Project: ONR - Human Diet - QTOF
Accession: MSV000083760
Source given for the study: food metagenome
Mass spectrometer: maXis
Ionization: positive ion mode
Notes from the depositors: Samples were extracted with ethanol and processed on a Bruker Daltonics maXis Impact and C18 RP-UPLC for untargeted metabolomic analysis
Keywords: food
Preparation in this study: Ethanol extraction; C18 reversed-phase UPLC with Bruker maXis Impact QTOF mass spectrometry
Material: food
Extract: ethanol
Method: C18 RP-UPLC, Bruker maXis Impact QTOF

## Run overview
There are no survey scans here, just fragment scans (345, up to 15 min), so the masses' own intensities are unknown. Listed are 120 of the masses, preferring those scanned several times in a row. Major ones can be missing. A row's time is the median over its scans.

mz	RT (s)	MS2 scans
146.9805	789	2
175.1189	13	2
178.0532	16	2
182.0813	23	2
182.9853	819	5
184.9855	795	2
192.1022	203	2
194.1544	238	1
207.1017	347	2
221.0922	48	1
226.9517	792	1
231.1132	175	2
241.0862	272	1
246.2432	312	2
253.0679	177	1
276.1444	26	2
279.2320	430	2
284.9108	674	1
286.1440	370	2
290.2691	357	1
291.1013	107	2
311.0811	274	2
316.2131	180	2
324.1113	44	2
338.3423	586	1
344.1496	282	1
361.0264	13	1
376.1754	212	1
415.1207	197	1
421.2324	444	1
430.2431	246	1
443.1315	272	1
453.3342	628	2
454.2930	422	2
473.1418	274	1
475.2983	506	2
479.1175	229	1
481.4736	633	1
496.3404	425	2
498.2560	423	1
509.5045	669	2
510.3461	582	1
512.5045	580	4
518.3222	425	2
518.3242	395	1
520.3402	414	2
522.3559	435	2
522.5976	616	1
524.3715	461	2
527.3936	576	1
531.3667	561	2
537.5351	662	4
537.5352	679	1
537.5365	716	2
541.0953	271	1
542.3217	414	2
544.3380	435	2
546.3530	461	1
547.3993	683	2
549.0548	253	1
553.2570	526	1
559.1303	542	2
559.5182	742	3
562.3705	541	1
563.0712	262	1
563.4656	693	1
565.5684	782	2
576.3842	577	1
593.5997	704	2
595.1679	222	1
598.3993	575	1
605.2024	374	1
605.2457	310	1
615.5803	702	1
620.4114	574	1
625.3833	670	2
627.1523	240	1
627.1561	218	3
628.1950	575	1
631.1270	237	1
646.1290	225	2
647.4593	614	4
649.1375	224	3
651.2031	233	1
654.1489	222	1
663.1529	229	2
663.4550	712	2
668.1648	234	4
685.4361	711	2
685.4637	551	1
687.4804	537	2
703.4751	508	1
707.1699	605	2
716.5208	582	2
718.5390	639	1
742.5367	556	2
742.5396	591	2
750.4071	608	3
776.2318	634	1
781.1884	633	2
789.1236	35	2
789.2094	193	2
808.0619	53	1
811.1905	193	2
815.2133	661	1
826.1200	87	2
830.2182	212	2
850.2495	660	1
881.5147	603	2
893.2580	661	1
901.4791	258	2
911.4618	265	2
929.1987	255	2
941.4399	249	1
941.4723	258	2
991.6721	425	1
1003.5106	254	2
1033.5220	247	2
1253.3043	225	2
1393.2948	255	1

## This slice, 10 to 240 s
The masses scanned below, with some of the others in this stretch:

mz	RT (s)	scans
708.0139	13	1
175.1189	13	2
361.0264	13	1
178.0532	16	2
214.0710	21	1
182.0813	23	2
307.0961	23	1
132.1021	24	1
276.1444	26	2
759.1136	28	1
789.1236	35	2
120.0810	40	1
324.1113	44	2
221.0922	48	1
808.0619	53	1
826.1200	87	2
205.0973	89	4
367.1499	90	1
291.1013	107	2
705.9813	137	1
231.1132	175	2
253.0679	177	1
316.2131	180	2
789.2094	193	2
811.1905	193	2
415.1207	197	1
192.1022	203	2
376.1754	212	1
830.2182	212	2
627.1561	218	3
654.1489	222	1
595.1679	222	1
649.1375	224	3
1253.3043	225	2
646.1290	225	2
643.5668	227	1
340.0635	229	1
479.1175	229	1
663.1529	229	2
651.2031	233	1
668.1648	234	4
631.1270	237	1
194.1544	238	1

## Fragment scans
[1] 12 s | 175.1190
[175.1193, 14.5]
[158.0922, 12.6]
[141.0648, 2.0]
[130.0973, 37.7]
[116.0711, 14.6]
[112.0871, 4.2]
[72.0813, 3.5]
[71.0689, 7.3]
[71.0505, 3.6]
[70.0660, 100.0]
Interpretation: [M+H]+ of C6H14N4O2, probably Arginine, NC(N)=NCCCC(N)C(=O)O. Confidence 0.85. Class: Carboxylic acids and derivatives.
Ranked candidates for C6H14N4O2 [M+H]+: Arginine, NC(N)=NCCCC(N)C(=O)O, p=0.85 | not listed, p=0.15
Fragment ions: 175.1193 C6H15N4O2+ (precursor) | 158.0922 C6H12N3O2+ | 130.0973 C5H12N3O+ | 116.0711 C5H10NO2+ from *CCCC(N)C(=O)O | 112.0871 C5H10N3+ | 70.0660 C4H8N+

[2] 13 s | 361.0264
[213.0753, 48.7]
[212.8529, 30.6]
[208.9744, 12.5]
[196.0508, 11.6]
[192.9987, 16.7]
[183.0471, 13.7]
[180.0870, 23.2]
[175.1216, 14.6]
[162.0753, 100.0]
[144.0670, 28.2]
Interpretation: Not annotated.

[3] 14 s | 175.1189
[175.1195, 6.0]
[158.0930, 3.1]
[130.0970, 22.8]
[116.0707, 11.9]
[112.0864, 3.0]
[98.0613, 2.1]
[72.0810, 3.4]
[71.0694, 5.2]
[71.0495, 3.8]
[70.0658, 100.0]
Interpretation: [M+H]+ of C6H14N4O2, probably Arginine, NC(N)=NCCCC(N)C(=O)O. Confidence 0.85. Class: Carboxylic acids and derivatives.
Ranked candidates for C6H14N4O2 [M+H]+: Arginine, NC(N)=NCCCC(N)C(=O)O, p=0.85 | not listed, p=0.15
Fragment ions: 175.1195 C6H15N4O2+ (precursor) | 130.0970 C5H12N3O+ | 116.0707 C5H10NO2+ from *CCCC(N)C(=O)O | 70.0658 C4H8N+

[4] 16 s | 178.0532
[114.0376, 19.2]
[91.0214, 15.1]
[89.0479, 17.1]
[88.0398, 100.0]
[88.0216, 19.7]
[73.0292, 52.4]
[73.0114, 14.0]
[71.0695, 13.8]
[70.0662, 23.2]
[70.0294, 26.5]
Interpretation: Ion C6H12NO3S+, likely [M+H]+ of C6H11NO3S; structure open. Confidence 0.96.
Ranked candidates for C6H11NO3S [M+H]+: S-(1-Propenyl)-cysteine sulfoxide, CC=C[S+]([O-])CC(N)C(=O)O, p=0.52 | not listed, p=0.48
Fragment ions: 114.0376 C5H8NS+ | 91.0214 C3H7OS+ | 88.0398 C3H6NO2+ | 88.0216 C3H6NS+ | 73.0292 C3H5O2+ | 73.0114 C3H5S+ | 70.0662 C4H8N+ | 70.0294 C3H4NO+

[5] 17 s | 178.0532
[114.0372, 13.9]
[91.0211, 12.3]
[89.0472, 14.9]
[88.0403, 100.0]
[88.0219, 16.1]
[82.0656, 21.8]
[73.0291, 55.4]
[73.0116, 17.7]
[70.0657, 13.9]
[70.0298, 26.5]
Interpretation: [M+H]+ of C6H11NO3S; best candidate, uncertain: S-(1-Propenyl)-cysteine sulfoxide, CC=C[S+]([O-])CC(N)C(=O)O. Confidence 0.50.
Ranked candidates for C6H11NO3S [M+H]+: S-(1-Propenyl)-cysteine sulfoxide, CC=C[S+]([O-])CC(N)C(=O)O, p=0.50 | not listed, p=0.50
Fragment ions: 114.0372 C5H8NS+ | 91.0211 C3H7OS+ | 88.0403 C3H6NO2+ | 88.0219 C3H6NS+ | 82.0656 C5H8N+ | 73.0291 C3H5O2+ | 73.0116 C3H5S+ | 70.0657 C4H8N+ | 70.0298 C3H4NO+

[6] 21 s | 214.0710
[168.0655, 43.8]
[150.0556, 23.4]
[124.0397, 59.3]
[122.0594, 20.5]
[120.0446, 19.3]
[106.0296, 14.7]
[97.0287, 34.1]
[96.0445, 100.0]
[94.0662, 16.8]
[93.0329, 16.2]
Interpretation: Ion formula C9H12NO5+; adduct and structure open. Confidence 0.99.
Fragment ions: 168.0655 C8H10NO3+ | 150.0556 C8H8NO2+ | 124.0397 C6H6NO2+ | 122.0594 C7H8NO+ | 120.0446 C7H6NO+ | 106.0296 C6H4NO+ | 97.0287 C5H5O2+ | 96.0445 C5H6NO+ | 94.0662 C6H8N+ | 93.0329 C6H5O+

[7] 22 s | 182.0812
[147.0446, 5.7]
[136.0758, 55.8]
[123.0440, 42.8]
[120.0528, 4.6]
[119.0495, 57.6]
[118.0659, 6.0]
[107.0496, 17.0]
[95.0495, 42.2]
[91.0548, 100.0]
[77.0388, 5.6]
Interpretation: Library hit: Tyrosine; C9H11NO3; [M+H]+; NC(Cc1ccc(O)cc1)C(=O)O.
Fragment ions: 147.0446 C9H7O2+ | 136.0758 C8H10NO+ tyrosine immonium | 123.0440 C7H7O2+ | 119.0495 C8H7O+ | 118.0659 C8H8N+ | 107.0496 C7H7O+ hydroxybenzyl | 95.0495 C6H7O+ from *c1ccc(O)cc1 | 91.0548 C7H7+ benzyl/tropylium | 77.0388 C6H5+ phenyl

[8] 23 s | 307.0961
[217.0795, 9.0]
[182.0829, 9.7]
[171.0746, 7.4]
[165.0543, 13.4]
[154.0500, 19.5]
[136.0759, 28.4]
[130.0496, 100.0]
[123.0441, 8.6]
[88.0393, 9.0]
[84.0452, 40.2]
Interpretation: Ion formula C11H19N2O6S+; adduct and structure open. Confidence 0.99. Class: Carboxylic acids and derivatives.
Ranked candidates for C11H18N2O6S [M+H]+: Glutamyl-S-(C3H5)-Cysteine sulfoxide, CC=C[S+]([O-])CC(NC(=O)CCC(N)C(=O)O)C(=O)O, p=0.25 | not listed, p=0.75
Fragment ions: 165.0543 C9H9O3+ | 154.0500 C7H8NO3+ | 136.0759 C8H10NO+ | 130.0496 C5H8NO3+ | 123.0441 C7H7O2+ | 88.0393 C3H6NO2+ | 84.0452 C4H6NO+

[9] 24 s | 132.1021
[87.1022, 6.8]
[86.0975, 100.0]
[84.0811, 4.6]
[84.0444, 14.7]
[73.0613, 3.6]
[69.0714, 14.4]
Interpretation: Ion C6H14NO2+, likely [M+H]+ of C6H13NO2; structure open. Confidence 0.87. Class: Carboxylic acids and derivatives. A better scan would help confirm this.
Ranked candidates for C6H13NO2 [M+H]+: Isoleucine, CCC(C)C(N)C(=O)O, p=0.29 | Leucine, CC(C)CC(N)C(=O)O, p=0.08 | not listed, p=0.63
Fragment ions: 86.0975 C5H12N+ | 84.0811 C5H10N+ | 84.0444 C4H6NO+

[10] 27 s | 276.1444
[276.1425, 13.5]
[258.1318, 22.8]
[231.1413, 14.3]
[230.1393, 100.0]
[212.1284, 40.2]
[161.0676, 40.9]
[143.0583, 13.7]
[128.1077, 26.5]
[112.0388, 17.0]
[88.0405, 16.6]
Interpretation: Ion formula C12H22NO6+; adduct and structure open. Confidence 1.00.
Ranked candidates for C12H23NO7 [M+H-H2O]+: CC(C)CC(NCC(=O)C(O)C(O)C(O)CO)C(=O)O, p=0.18 | CC(C)CC(NC(C=O)C(O)C(O)C(O)CO)C(=O)O, p=0.16 | not listed, p=0.66
Fragment ions: 276.1425 C12H22NO6+ (precursor) | 230.1393 C11H20NO4+ | 212.1284 C11H18NO3+ | 128.1077 C7H14NO+ | 112.0388 C5H6NO2+ | 88.0405 C3H6NO2+

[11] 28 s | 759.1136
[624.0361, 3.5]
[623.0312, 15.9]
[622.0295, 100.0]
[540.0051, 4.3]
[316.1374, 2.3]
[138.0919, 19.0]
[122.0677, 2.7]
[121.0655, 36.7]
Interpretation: Low-mass fragments fit 138.0919 C8H12NO+, 121.0655 C8H9O+.

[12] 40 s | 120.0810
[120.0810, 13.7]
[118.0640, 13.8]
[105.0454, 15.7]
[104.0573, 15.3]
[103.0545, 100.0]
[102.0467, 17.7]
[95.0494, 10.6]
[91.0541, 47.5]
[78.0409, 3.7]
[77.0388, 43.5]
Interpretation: Ion formula C8H10N+; adduct and structure open. Confidence 1.00.
Fragment ions: 120.0810 C8H10N+ (precursor) | 103.0545 C8H7+ | 102.0467 C8H6+• | 91.0541 C7H7+ | 77.0388 C6H5+

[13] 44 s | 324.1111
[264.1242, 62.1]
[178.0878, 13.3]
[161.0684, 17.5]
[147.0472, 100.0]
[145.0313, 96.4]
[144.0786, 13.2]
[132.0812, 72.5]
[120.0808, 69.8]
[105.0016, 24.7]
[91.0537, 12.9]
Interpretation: Low-mass fragments fit 132.0812 C9H10N+, 120.0808 C8H10N+. Possible markers: 120.0808 (phenylalanine immonium).

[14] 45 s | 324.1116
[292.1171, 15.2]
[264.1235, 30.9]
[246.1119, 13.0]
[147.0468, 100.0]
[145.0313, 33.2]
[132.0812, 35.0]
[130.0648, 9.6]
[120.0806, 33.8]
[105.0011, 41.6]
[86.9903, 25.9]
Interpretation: Low-mass fragments fit 132.0812 C9H10N+, 120.0806 C8H10N+. Possible markers: 120.0806 (phenylalanine immonium).

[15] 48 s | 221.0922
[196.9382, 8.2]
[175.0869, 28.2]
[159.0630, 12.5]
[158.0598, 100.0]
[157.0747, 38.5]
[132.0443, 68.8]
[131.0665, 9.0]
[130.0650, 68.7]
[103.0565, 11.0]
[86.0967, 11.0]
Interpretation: Ion C11H13N2O3+, likely [M+H]+ of C11H12N2O3; structure open. Confidence 0.98. Class: Indoles and derivatives.
Ranked candidates for C11H12N2O3 [M+H]+: Oxindolylalanine, NC(CC1C(=O)Nc2ccccc21)C(=O)O, p=0.39 | 2-amino-3-(3-hydroxyindol-3-yl)propanoic acid, NC(CC1(O)C=Nc2ccccc21)C(=O)O, p=0.05 | 2-(3-amino-2-oxo-3,4-dihydro-1H-quinolin-4-yl)acetic acid, NC1C(=O)Nc2ccccc2C1CC(=O)O, p=0.04 | NC1CC2(O)C(O)c3ccccc3N2C1=O (in silico), p=0.03 | not listed, p=0.49
Fragment ions: 175.0869 C10H11N2O+ | 158.0598 C10H8NO+ | 132.0443 C8H6NO+ | 130.0650 C9H8N+

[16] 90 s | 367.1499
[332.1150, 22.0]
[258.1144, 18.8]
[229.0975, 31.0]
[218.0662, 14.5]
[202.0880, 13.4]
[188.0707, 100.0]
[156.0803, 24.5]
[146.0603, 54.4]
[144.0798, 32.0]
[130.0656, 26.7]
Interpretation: [M+H]+ of C17H22N2O7; probably 1-beta-D-Glucopyranosyl-L-tryptophan, NC(Cc1cn(C2OC(CO)C(O)C(O)C2O)c2ccccc12)C(=O)O or a near isomer. Confidence 0.83.
Fragment ions: 229.0975 C13H13N2O2+ | 218.0662 C8H12NO6+ | 188.0707 C11H10NO2+ | 156.0803 C11H10N+ | 146.0603 C9H8NO+ | 130.0656 C9H8N+

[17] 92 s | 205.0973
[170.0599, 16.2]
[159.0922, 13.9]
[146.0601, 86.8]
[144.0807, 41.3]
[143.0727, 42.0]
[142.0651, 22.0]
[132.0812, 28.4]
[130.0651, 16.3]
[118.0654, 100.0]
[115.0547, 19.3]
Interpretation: Neutral formula C11H12N2O2 ([M+H]+); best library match Tryptophan, SMILES NC(Cc1c[nH]c2ccccc12)C(=O)O.
Fragment ions: 170.0599 C11H8NO+ | 159.0922 C10H11N2+ tryptophan immonium | 146.0601 C9H8NO+ | 144.0807 C10H10N+ | 143.0727 C10H9N+• | 142.0651 C10H8N+ | 132.0812 C9H10N+ from *Cc1c[nH]c2ccccc12 | 130.0651 C9H8N+ indolylmethyl (quinolinium) | 118.0654 C8H8N+ from *c1c[nH]c2ccccc12 | 115.0547 C9H7+

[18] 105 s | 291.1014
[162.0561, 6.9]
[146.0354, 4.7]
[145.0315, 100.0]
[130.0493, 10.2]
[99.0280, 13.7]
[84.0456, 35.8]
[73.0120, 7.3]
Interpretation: [M+H]+ of C11H18N2O5S, probably Glutamyl-S-allylcysteine, C=CCSCC(NC(=O)CCC(N)C(=O)O)C(=O)O. Confidence 0.74. Class: Carboxylic acids and derivatives. A better scan would help confirm this.
Ranked candidates for C11H18N2O5S [M+H]+: Glutamyl-S-allylcysteine, C=CCSCC(NC(=O)CCC(N)C(=O)O)C(=O)O, p=0.74 | not listed, p=0.26
Fragment ions: 162.0561 C9H8NO2+ | 145.0315 C6H9O2S+ from *C(CSCC=C)C(=O)O | 130.0493 C5H8NO3+ from *C(=O)CCC(N)C(=O)O

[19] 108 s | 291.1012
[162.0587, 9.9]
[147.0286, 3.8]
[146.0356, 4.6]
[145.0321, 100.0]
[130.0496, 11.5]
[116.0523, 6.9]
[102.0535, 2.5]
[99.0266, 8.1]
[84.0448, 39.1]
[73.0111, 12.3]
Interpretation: [M+H]+ of C11H18N2O5S; best candidate, uncertain: CC=CSCC(NC(=O)CCC(N)C(=O)O)C(=O)O. Confidence 0.65. Class: Carboxylic acids and derivatives.
Ranked candidates for C11H18N2O5S [M+H]+: CC=CSCC(NC(=O)CCC(N)C(=O)O)C(=O)O, p=0.65 | not listed, p=0.35
Fragment ions: 162.0587 C6H12NO2S+ | 145.0321 C6H9O2S+ | 130.0496 C5H8NO3+ | 116.0523 C5H10NS+ | 99.0266 C5H7S+ | 84.0448 C4H6NO+ | 73.0111 C3H5S+

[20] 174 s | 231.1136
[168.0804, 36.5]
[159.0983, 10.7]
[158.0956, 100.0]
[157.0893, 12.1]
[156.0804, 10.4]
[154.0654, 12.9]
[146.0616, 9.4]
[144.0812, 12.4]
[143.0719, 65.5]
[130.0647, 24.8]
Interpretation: Ion formula C13H15N2O2+; adduct and structure open.

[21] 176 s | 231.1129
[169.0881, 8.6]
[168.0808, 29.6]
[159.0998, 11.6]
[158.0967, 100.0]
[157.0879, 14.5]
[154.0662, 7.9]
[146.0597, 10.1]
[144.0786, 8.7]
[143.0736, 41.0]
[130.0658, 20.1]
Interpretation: [M+H]+, C13H14N2O2, c1cccc2c3c([nH]c12)C(C)NC(C(=O)O)C3, Tetrahydroharman-3-carboxylic acid [level 2]. Belongs to Alkaloids and derivatives > Harmala alkaloids.
Fragment ions: 168.0808 C12H10N+ | 158.0967 C11H12N+ | 154.0662 C11H8N+ | 146.0597 C9H8NO+ | 143.0736 C10H9N+• | 130.0658 C9H8N+ indolylmethyl (quinolinium)

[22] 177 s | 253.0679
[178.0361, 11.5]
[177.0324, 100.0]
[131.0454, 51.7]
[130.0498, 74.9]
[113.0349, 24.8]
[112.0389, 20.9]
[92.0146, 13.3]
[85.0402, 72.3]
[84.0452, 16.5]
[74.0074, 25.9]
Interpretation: [M+H]+ of C8H16N2O3S2; probably 2-[[2-amino-3-(propyldisulfanyl)propanoyl]amino]acetic acid, CCCSSCC(N)C(=O)NCC(=O)O or a near isomer. Confidence 0.71.
Fragment ions: 177.0324 C5H9N2O3S+ | 131.0454 C4H7N2O3+ | 130.0498 C5H8NO3+ | 113.0349 C4H5N2O2+ | 112.0389 C5H6NO2+ | 85.0402 C3H5N2O+ | 84.0452 C4H6NO+

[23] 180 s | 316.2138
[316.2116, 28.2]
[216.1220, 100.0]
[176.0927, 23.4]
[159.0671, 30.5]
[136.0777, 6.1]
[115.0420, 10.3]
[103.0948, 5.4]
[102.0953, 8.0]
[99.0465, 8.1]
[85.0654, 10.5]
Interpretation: Low-mass fragments fit 159.0671 C8H7N4+, 85.0654 C5H9O+.

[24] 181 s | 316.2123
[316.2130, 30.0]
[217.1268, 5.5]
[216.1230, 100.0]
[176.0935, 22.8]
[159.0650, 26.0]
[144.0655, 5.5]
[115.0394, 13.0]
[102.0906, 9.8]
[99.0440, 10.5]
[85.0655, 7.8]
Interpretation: [M+H]+ of C16H29NO5; best candidate, uncertain: COC(=O)CCC(=O)OCCN1C(C)(C)CC(O)CC1(C)C. Confidence 0.65.
Ranked candidates for C16H29NO5 [M+H]+: COC(=O)CCC(=O)OCCN1C(C)(C)CC(O)CC1(C)C, p=0.65 | C=C(CC(=O)OC)OOCCN1C(C)(C)CC(O)CC1(C)C, p=0.06 | COC(=O)CCC(=O)OCCN1C(C)(C)CCC(O)C1(C)C, p=0.03 | not listed, p=0.26
Fragment ions: 316.2130 C16H30NO5+ (precursor) | 216.1230 C10H18NO4+ | 159.0650 C7H11O4+ | 144.0655 C6H10NO3+ | 115.0394 C5H7O3+ | 102.0906 C5H12NO+ | 99.0440 C5H7O2+ | 85.0655 C5H9O+

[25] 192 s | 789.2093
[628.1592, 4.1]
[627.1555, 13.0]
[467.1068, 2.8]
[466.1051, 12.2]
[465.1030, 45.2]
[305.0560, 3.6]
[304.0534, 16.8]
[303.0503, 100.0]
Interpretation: Ion formula C33H41O22+; adduct and structure open. Confidence 0.99. Class: Flavonoids.
Fragment ions: 627.1555 C27H31O17+ | 465.1030 C21H21O12+ | 303.0503 C15H11O7+

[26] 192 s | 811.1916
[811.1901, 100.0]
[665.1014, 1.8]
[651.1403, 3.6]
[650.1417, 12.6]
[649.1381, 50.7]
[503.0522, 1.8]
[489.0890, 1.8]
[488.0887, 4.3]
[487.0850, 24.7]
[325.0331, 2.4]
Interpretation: Ion C33H40NaO22+, likely [M+Na]+ of C33H40O22; structure open. Confidence 0.95. Class: Flavonoids.
Ranked candidates for C33H40O22 [M+Na]+: O=c1c(OC2OC(CO)C(O)C(O)C2O)c(-c2ccc(O)c(O)c2)oc2cc(OC3OC(COC4OC(CO)C(O)C(O)C4O)C(O)C(O)C3O)cc(O)c12, p=0.06 | O=c1cc2oc(-c3cc(O)c(O)c(OC4OC(CO)C(O)C(O)C4O)c3)c(OC3OC(CO)C(O)C(O)C3O)cc-2c(OC2OC(CO)C(O)C(O)C2O)c1, p=0.05 | not listed, p=0.89
Fragment ions: 811.1901 C33H40NaO22+ (precursor) | 649.1381 C27H30NaO17+ | 487.0850 C21H20NaO12+ | 325.0331 C15H10NaO7+

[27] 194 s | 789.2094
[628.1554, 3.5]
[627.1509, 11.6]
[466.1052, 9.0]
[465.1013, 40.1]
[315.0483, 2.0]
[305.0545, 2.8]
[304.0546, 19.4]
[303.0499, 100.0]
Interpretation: Elutes with scan 26, and together they fit one molecule, C33H40O22, as [M+Na]+ there and [M+H]+ here. [M+H]+ of C33H40O22; a weak lead is O=c1c(OC2OC(CO)C(O)C(O)C2O)c(-c2ccc(OC3OC(CO)C(O)C(O)C3O)c(OC3OC(CO)C(O)C(O)C3O)c2)oc2cc(O)cc(O)c12 or something close to it. Confidence 0.51. Class: Flavonoids. This ion alone may not settle the call.
Fragment ions: 303.0499 C15H11O7+

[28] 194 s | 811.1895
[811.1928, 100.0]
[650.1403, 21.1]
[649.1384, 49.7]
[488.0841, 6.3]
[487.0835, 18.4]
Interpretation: Elutes with scan 27, and the two masses fit one molecule, C33H40O22, as [M+H]+ there and [M+Na]+ here. So this ion is probably C33H40NaO22+.
Ranked candidates for C33H40O22 [M+Na]+: O=c1c(OC2OC(CO)C(O)C(O)C2O)c(-c2ccc(O)c(O)c2)oc2cc(OC3OC(COC4OC(CO)C(O)C(O)C4O)C(O)C(O)C3O)cc(O)c12, p=0.06 | O=c1cc2oc(-c3cc(O)c(O)c(OC4OC(CO)C(O)C(O)C4O)c3)c(OC3OC(CO)C(O)C(O)C3O)cc-2c(OC2OC(CO)C(O)C(O)C2O)c1, p=0.05 | not listed, p=0.89
Fragment ions: 811.1928 C33H40NaO22+ (precursor) | 649.1384 C27H30NaO17+

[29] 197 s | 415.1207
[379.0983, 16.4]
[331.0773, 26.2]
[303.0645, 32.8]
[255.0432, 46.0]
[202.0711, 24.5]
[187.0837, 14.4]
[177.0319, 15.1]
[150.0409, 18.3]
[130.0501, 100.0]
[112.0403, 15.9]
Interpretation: Low-mass fragments fit 130.0501 C5H8NO3+.

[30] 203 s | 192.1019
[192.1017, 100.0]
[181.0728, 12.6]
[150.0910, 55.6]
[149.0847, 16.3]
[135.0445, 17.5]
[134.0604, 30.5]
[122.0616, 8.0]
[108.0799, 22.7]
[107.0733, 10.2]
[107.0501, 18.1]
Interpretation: Ion formula C11H14NO2+; adduct and structure open. Confidence 1.00. Class: Pyridines and derivatives.
Fragment ions: 192.1017 C11H14NO2+ (precursor) | 150.0910 C9H12NO+ | 149.0847 C9H11NO+• | 135.0445 C8H7O2+ | 134.0604 C8H8NO+ | 107.0733 C7H9N+• | 107.0501 C7H7O+

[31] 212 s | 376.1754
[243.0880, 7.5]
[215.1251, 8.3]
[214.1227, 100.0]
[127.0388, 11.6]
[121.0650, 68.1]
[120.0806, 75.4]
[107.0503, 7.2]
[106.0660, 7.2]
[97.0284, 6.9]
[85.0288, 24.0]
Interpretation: Ion C20H26NO6+, likely [M+H]+ of C20H25NO6; structure open. Confidence 0.98.
Fragment ions: 214.1227 C14H16NO+ | 127.0388 C6H7O3+ | 121.0650 C8H9O+ | 120.0806 C8H10N+ | 107.0503 C7H7O+ | 106.0660 C7H8N+ | 97.0284 C5H5O2+ | 85.0288 C4H5O2+

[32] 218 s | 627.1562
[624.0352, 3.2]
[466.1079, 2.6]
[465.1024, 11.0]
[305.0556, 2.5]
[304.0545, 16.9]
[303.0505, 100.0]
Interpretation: Ion formula C27H31O17+; adduct and structure open. Confidence 0.99. Class: Flavonoids.
Ranked candidates: Delphinidin 3,5-diglucoside, OCC1OC(Oc2cc3c(OC4OC(CO)C(O)C(O)C4O)cc(O)cc3[o+]c2-c2cc(O)c(O)c(O)c2)C(O)C(O)C1O as [M]+, p=0.18 | q-Gal-glu, O=c1c(OC2OC(CO)C(O)C(O)C2O)c(-c2ccc(O)c(O)c2)oc2cc(OC3OC(CO)C(O)C(O)C3O)cc(O)c12 as [M+H]+, p=0.08 | not listed, p=0.74
Fragment ions: 465.1024 C21H21O12+ | 303.0505 C15H11O7+

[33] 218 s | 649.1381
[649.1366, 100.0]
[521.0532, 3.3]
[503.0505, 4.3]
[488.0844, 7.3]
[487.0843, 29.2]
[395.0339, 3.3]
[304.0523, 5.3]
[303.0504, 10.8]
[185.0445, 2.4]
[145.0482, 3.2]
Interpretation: [M+Na]+ of C27H30O17; a weak lead is q-Gal-glu, O=c1c(OC2OC(CO)C(O)C(O)C2O)c(-c2ccc(O)c(O)c2)oc2cc(OC3OC(CO)C(O)C(O)C3O)cc(O)c12 or something close to it. Confidence 0.52. Class: Flavonoids.
Ranked candidates for C27H30O17 [M+Na]+: q-Gal-glu, O=c1c(OC2OC(CO)C(O)C(O)C2O)c(-c2ccc(O)c(O)c2)oc2cc(OC3OC(CO)C(O)C(O)C3O)cc(O)c12, p=0.10 | not listed, p=0.90
Fragment ions: 649.1366 C27H30NaO17+ (precursor) | 521.0532 C20H18NaO15+ | 487.0843 C21H20NaO12+ | 303.0504 C15H11O7+ | 185.0445 C8H9O5+ | 145.0482 C4H10NaO4+

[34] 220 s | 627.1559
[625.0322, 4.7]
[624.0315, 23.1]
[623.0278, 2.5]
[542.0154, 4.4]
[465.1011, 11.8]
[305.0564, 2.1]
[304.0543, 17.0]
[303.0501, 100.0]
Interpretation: Ion formula C27H31O17+; adduct and structure open. Confidence 0.98. Class: Flavonoids. A better scan would help confirm this.
Fragment ions: 303.0501 C15H11O7+

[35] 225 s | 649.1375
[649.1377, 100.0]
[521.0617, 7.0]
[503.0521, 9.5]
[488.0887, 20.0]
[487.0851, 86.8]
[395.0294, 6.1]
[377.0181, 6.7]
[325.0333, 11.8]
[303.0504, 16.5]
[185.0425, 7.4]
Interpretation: [M+Na]+ of C27H30O17; a weak lead is q-Gal-glu, O=c1c(OC2OC(CO)C(O)C(O)C2O)c(-c2ccc(O)c(O)c2)oc2cc(OC3OC(CO)C(O)C(O)C3O)cc(O)c12 or something close to it. Confidence 0.52. Class: Flavonoids.
Ranked candidates for C27H30O17 [M+Na]+: q-Gal-glu, O=c1c(OC2OC(CO)C(O)C(O)C2O)c(-c2ccc(O)c(O)c2)oc2cc(OC3OC(CO)C(O)C(O)C3O)cc(O)c12, p=0.10 | not listed, p=0.90
Fragment ions: 649.1377 C27H30NaO17+ (precursor) | 487.0851 C21H20NaO12+ | 325.0333 C15H10NaO7+ | 303.0504 C15H11O7+ | 185.0425 C6H10NaO5+

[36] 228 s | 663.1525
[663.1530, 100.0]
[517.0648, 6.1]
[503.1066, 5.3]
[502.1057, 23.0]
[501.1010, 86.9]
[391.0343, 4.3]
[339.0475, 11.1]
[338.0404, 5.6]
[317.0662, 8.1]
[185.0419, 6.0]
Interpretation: [M+Na]+ of C28H32O17: Isorhamnetin-3,7-di-O-glucoside, COc1cc(-c2oc3cc(OC4OC(CO)C(O)C(O)C4O)cc(O)c3c(=O)c2OC2OC(CO)C(O)C(O)C2O)ccc1O, or an isomer much like it. Confidence 0.94. Class: Flavonoids.
Ranked candidates for C28H32O17 [M+Na]+: Isorhamnetin-3,7-di-O-glucoside, COc1cc(-c2oc3cc(OC4OC(CO)C(O)C(O)C4O)cc(O)c3c(=O)c2OC2OC(CO)C(O)C(O)C2O)ccc1O, p=0.11 | COc1ccc(-c2cc(=O)c3c(O)c(OC4OC(CO)C(O)C(O)C4O)c(O)c(OC4OC(CO)C(O)C(O)C4O)c3o2)cc1, p=0.05 | COc1cc(-c2oc3cc(O)cc(O)c3c(=O)c2OC2OC(CO)C(O)C(O)C2O)ccc1OC1OC(CO)C(O)C(O)C1O, p=0.04 | not listed, p=0.80
Fragment ions: 663.1530 C28H32NaO17+ (precursor) | 501.1010 C22H22NaO12+ | 339.0475 C16H12NaO7+ | 317.0662 C16H13O7+ | 185.0419 C6H10NaO5+

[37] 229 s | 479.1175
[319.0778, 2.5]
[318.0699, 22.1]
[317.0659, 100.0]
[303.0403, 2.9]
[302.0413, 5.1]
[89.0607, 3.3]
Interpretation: Ion formula C22H23O12+; adduct and structure open. Confidence 1.00. Class: Flavonoids.
Fragment ions: 317.0659 C16H13O7+

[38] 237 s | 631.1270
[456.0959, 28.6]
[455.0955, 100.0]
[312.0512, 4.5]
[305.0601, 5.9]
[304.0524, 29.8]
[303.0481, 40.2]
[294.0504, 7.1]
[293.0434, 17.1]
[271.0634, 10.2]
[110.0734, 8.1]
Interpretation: Ion C27H28NaO16+, likely [M+Na]+ of C27H28O16; structure open. Confidence 0.94.
Fragment ions: 455.0955 C21H20NaO10+ | 303.0481 C13H12NaO7+ | 293.0434 C15H10NaO5+

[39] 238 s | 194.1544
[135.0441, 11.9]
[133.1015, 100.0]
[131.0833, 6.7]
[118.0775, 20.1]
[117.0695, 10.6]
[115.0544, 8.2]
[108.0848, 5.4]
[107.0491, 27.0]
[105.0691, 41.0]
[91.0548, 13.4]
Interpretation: Ion formula C12H20NO+; adduct and structure open. Confidence 1.00. Class: Prenol lipids.
Fragment ions: 133.1015 C10H13+ | 118.0775 C9H10+• | 117.0695 C9H9+ | 107.0491 C7H7O+ | 91.0548 C7H7+

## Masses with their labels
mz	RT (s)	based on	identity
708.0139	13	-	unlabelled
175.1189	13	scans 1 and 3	likely Arginine, C6H14N4O2 [M+H]+
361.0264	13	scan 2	unlabelled
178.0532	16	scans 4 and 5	tentatively S-(1-Propenyl)-cysteine sulfoxide, C6H11NO3S [M+H]+
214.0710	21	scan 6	C9H12NO5+
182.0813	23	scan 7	putatively Tyrosine, C9H11NO3 [M+H]+
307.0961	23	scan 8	C11H19N2O6S+
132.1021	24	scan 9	probably C6H13NO2 [M+H]+
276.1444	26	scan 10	C12H22NO6+
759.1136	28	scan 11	unlabelled
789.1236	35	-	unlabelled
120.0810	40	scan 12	C8H10N+
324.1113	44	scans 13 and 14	unlabelled
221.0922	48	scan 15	probably C11H12N2O3 [M+H]+
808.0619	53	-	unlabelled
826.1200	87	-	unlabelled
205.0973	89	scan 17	putatively Tryptophan, C11H12N2O2 [M+H]+
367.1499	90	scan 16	likely 1-beta-D-Glucopyranosyl-L-tryptophan or an isomer, C17H22N2O7 [M+H]+
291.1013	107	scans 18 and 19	likely Glutamyl-S-allylcysteine, C11H18N2O5S [M+H]+
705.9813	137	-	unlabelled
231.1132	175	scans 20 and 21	putatively Tetrahydroharman-3-carboxylic acid, C13H14N2O2 [M+H]+
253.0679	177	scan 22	likely 2-[[2-amino-3-(propyldisulfanyl)propanoyl]amino]acetic acid or an isomer, C8H16N2O3S2 [M+H]+
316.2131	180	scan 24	tentatively COC(=O)CCC(=O)OCCN1C(C)(C)CC(O)CC1(C)C, C16H29NO5 [M+H]+, usually a lab contaminant
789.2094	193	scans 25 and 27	tentatively O=c1c(OC2OC(CO)C(O)C(O)C2O)c(-c2ccc(OC3OC(CO)C(O)C(O)C3O)c(OC3OC(CO)C(O)C(O)C3O)c2)oc2cc(O)cc(O)c12 or an isomer, C33H40O22 [M+H]+
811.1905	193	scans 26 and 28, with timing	probably [M+Na]+ of the molecule that gives 789.2094 (C33H40O22)
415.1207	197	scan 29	unlabelled
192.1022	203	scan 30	C11H14NO2+
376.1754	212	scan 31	probably C20H25NO6 [M+H]+
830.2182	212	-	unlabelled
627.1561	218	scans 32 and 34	C27H31O17+
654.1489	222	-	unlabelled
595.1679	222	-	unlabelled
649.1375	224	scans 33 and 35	tentatively q-Gal-glu or an isomer, C27H30O17 [M+Na]+
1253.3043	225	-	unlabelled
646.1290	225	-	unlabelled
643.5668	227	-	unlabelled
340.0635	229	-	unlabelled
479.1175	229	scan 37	C22H23O12+
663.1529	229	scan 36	Isorhamnetin-3,7-di-O-glucoside or an isomer, C28H32O17 [M+Na]+
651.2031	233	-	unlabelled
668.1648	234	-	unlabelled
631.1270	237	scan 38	probably C27H28O16 [M+Na]+
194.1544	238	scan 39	C12H20NO+

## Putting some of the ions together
- At 193 s, 2 masses probably come from one molecule, tentatively O=c1c(OC2OC(CO)C(O)C(O)C2O)c(-c2ccc(OC3OC(CO)C(O)C(O)C3O)c(OC3OC(CO)C(O)C(O)C3O)c2)oc2cc(O)cc(O)c12 or an isomer (C33H40O22): 789.2094 [M+H]+ and 811.1905 [M+Na]+.